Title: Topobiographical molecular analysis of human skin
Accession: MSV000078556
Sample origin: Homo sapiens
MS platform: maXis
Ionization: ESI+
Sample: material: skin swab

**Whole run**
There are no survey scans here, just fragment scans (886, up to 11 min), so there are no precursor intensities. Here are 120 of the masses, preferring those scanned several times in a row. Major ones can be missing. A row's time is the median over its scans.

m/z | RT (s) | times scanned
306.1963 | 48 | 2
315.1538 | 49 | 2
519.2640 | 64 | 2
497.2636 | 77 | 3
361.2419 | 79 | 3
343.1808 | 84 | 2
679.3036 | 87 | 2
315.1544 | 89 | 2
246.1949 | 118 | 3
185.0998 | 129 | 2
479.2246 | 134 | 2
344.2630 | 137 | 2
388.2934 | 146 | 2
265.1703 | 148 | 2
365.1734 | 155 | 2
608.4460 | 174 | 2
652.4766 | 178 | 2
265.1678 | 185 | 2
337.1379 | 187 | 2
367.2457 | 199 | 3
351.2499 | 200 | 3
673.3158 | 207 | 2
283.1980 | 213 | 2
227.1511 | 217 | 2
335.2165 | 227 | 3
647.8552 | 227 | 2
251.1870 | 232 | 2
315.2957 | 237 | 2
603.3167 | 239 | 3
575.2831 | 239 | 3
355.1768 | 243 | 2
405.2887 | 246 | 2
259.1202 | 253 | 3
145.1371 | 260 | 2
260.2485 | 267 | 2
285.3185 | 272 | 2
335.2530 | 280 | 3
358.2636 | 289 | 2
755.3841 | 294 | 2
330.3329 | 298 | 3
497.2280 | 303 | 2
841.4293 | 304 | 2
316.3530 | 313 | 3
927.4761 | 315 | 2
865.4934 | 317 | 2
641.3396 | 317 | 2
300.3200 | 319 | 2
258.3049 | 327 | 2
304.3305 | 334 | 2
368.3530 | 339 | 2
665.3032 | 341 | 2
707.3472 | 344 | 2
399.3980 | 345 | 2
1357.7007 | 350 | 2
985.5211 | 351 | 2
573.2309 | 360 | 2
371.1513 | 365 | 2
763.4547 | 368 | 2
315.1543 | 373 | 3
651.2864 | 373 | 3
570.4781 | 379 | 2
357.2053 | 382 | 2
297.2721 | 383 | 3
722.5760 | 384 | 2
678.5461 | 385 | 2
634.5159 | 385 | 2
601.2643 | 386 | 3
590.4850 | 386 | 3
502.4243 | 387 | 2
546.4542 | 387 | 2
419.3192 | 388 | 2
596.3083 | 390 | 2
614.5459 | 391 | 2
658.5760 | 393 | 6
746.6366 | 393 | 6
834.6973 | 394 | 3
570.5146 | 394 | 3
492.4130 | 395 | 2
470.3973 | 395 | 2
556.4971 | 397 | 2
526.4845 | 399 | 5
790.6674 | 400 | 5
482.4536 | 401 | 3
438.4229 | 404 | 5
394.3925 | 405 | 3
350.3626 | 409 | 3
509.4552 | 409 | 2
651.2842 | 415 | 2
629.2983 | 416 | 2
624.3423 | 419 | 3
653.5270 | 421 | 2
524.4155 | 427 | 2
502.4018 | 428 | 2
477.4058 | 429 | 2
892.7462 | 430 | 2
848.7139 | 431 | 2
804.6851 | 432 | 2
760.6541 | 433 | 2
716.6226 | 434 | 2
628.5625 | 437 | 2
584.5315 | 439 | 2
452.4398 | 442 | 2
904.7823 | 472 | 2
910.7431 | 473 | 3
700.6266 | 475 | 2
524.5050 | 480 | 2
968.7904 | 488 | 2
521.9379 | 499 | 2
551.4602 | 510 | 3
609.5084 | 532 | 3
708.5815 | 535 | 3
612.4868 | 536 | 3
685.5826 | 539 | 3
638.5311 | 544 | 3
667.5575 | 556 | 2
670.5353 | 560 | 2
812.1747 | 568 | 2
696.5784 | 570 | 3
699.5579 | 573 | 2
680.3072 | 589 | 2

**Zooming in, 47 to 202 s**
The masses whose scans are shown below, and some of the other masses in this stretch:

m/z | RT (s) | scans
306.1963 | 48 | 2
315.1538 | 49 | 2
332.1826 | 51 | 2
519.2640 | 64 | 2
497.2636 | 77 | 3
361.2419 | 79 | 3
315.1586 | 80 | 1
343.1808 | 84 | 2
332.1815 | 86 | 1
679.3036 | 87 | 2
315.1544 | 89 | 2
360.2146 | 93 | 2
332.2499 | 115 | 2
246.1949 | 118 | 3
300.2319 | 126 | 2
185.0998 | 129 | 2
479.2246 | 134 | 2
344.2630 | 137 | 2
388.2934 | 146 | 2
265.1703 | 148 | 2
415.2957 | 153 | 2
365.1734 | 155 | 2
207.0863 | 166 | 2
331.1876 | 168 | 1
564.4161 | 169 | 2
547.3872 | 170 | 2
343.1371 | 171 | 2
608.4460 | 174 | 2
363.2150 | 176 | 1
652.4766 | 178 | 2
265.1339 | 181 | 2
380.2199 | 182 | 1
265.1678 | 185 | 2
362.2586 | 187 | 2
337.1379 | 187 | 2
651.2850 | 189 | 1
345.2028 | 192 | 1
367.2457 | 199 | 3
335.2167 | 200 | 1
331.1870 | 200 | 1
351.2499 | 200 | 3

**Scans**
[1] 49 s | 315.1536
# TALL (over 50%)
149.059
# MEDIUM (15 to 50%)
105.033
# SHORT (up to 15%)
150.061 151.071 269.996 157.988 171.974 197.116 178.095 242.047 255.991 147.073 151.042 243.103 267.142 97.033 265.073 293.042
Tentative composition C17H24NaO4+.
Assigned peaks:
- 105.033 = C7H5O+
- 149.059 = C9H9O2+ (loss of C8H15NaO2)
- 151.071 = C7H12NaO2+ (loss of C10H12O2)
Possible structures for C17H24O4 [M+Na]+ (probability):
- 2-octanoyloxyethyl benzoate, CCCCCCCC(=O)OCCOC(=O)c1ccccc1 (0.19)
- 2-(2-ethylhexanoyloxy)ethyl benzoate, CCCCC(CC)C(=O)OCCOC(=O)c1ccccc1 (0.05)
- other (0.76)

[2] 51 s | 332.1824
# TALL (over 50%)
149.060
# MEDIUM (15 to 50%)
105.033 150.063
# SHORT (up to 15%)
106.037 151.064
Tentative composition C19H26NO4+. This scan alone may not settle the call.
Assigned peaks:
- 105.033 = C7H5O+
- 149.060 = C9H9O2+ (loss of C10H17NO2)

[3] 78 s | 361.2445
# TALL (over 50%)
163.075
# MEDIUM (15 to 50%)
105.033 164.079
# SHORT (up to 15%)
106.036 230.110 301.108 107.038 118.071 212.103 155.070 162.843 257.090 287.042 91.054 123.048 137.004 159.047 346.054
Tentative composition C21H33N2O3+. This scan alone may not settle the call.
Assigned peaks:
- 91.054 = C7H7+
- 105.033 = C7H5O+
- 155.070 = C8H11O3+
- 163.075 = C10H11O2+ (loss of C11H22N2O)

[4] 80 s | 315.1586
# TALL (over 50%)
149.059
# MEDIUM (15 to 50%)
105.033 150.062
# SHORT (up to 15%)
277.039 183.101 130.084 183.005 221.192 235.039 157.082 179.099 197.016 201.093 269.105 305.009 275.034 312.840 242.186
Tentative composition C19H23O4+. This scan alone may not settle the call.
Assigned peaks:
- 105.033 = C7H5O+
- 149.059 = C9H9O2+ (loss of C10H14O2)
- 183.101 = C10H15O3+ (loss of C9H8O)
Possible structures for C19H22O4 [M+H]+ (probability):
- 2-(4-butoxyphenoxy)ethyl benzoate, CCCCOc1ccc(OCCOC(=O)c2ccccc2)cc1 (0.09)
- 2-[1-(4-ethylphenoxy)ethoxy]ethyl benzoate, CCc1ccc(OC(C)OCCOC(=O)c2ccccc2)cc1 (0.03)
- 2-[2-(1-phenylethoxy)ethoxy]ethyl benzoate, CC(OCCOCCOC(=O)c1ccccc1)c1ccccc1 (0.03)
- other (0.85)

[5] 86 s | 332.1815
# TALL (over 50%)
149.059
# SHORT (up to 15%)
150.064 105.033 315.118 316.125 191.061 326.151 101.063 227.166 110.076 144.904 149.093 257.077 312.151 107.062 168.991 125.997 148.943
Tentative composition C19H26NO4+. This scan alone may not settle the call.
Assigned peaks:
- 105.033 = C7H5O+
- 149.059 = C9H9O2+ (loss of C10H17NO2)

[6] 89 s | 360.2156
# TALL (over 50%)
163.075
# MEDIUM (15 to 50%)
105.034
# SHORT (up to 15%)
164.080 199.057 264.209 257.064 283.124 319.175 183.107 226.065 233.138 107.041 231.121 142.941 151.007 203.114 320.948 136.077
Tentative composition C21H30NO4+. Another ion of the same compound would help confirm this.
Assigned peaks:
- 105.034 = C7H5O+
- 163.075 = C10H11O2+ (loss of C11H19NO2)

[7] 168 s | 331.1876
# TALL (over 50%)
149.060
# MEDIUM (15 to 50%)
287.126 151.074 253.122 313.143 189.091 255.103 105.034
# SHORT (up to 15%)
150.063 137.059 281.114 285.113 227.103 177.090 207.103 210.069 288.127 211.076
Tentative composition C20H27O4+. This scan alone may not settle the call.
Assigned peaks:
- 105.034 = C7H5O+
- 137.059 = C8H9O2+ (loss of C12H18O2)
- 149.060 = C9H9O2+ (loss of C11H18O2)
- 151.074 = C9H11O2+ (loss of C11H16O2)
- 177.090 = C11H13O2+ (loss of C9H14O2)
- 189.091 = C12H13O2+ (loss of C8H14O2)
- 227.103 = C15H15O2+ (loss of C5H12O2)
- 253.122 = C17H17O2+
- 287.126 = C17H19O4+ (loss of C3H8)

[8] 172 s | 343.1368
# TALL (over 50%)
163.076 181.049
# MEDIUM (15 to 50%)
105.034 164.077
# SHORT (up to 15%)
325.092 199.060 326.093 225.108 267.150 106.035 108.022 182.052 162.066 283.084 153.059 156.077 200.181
Tentative composition C17H19N4O4+. This scan alone may not settle the call.
Assigned peaks:
- 105.034 = C7H5O+
- 163.076 = C10H11O2+ (loss of C7H8N4O2)
- 199.060 = C10H7N4O+ (loss of C7H12O3)

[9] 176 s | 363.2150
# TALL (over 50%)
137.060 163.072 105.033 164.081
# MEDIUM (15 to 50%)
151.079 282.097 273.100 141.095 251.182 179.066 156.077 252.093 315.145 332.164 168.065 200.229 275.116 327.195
Tentative composition C21H31O5+. This scan alone may not settle the call. Some main peaks are unassigned, so the spectrum may be mixed.

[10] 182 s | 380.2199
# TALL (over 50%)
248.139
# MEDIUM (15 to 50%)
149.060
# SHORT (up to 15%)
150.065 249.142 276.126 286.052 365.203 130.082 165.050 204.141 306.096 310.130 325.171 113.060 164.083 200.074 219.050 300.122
Tentative composition C19H30N3O5+. This scan alone may not settle the call.
Assigned peaks:
- 113.060 = C6H9O2+
- 149.060 = C9H9O2+
- 150.065 = C7H8N3O+
- 165.050 = C4H9N2O5+
- 325.171 = C16H25N2O5+ (loss of C3H5N)

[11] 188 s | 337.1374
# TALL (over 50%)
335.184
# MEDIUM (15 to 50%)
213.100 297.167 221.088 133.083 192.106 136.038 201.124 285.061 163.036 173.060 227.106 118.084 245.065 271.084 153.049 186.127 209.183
Tentative composition C19H22NaO4+. Another ion of the same compound would help confirm this.

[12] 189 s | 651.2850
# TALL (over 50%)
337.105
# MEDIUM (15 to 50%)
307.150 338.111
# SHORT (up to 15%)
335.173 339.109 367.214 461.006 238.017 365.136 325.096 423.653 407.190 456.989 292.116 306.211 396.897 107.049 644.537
Tentative composition C38H44NaO8+. Another ion of the same compound would help confirm this.
Assigned peaks:
- 107.049 = C7H7O+

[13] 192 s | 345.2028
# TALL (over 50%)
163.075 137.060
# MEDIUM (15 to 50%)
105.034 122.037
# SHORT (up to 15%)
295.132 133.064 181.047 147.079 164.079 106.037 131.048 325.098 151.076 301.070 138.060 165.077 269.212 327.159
Tentative composition C21H29O4+. This scan alone may not settle the call.
Assigned peaks:
- 105.034 = C7H5O+
- 131.048 = C9H7O+
- 133.064 = C9H9O+
- 137.060 = C8H9O2+
- 147.079 = C10H11O+ (loss of C11H18O3)
- 151.076 = C9H11O2+ (loss of C12H18O2)
- 163.075 = C10H11O2+ (loss of C11H18O2)
- 181.047 = C9H9O4+ (loss of C12H20)

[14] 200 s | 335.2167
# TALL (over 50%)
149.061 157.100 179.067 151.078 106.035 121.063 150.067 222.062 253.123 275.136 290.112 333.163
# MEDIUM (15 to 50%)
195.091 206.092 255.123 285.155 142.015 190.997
Tentative composition C18H32NaO4+. Another ion of the same compound would help confirm this.

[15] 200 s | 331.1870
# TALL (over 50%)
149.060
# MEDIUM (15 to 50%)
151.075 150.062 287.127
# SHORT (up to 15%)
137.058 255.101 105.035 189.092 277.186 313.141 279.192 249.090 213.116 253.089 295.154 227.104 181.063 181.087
Tentative composition C20H27O4+. This scan alone may not settle the call.
Assigned peaks:
- 105.035 = C7H5O+
- 137.058 = C8H9O2+ (loss of C12H18O2)
- 149.060 = C9H9O2+ (loss of C11H18O2)
- 151.075 = C9H11O2+ (loss of C11H16O2)
- 181.063 = C13H9O+
- 181.087 = C10H13O3+ (loss of C10H14O)
- 189.092 = C12H13O2+ (loss of C8H14O2)
- 227.104 = C15H15O2+ (loss of C5H12O2)
- 287.127 = C17H19O4+ (loss of C3H8)

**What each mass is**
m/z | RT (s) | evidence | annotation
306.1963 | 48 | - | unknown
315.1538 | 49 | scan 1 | tentatively C17H24NaO4+
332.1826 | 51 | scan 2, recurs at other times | tentatively C19H26NO4+ (perhaps background, or a peak's tail)
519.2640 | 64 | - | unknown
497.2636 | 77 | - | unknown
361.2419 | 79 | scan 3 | tentatively C21H33N2O3+
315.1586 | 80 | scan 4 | tentatively C19H23O4+
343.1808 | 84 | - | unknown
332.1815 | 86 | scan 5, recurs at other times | tentatively C19H26NO4+ (perhaps background, or a peak's tail)
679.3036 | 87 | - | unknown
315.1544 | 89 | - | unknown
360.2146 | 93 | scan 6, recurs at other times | tentatively C21H30NO4+ (perhaps background, or a peak's tail)
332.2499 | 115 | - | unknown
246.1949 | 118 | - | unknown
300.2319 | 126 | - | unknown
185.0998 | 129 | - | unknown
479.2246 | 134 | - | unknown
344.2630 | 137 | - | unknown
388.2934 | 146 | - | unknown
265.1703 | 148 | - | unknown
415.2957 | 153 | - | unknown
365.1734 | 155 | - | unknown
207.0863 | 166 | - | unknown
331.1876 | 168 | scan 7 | tentatively C20H27O4+
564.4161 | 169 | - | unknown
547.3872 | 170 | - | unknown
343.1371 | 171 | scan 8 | tentatively C17H19N4O4+
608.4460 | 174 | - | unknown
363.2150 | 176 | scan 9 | tentatively C21H31O5+ (the spectrum may be mixed)
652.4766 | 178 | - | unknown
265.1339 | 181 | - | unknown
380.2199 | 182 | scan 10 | tentatively C19H30N3O5+
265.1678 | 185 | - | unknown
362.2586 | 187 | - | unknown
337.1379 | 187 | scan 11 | tentatively C19H22NaO4+
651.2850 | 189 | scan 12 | tentatively C38H44NaO8+
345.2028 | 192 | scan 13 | tentatively C21H29O4+
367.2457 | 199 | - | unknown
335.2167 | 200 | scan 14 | tentatively C18H32NaO4+
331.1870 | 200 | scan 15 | tentatively C20H27O4+
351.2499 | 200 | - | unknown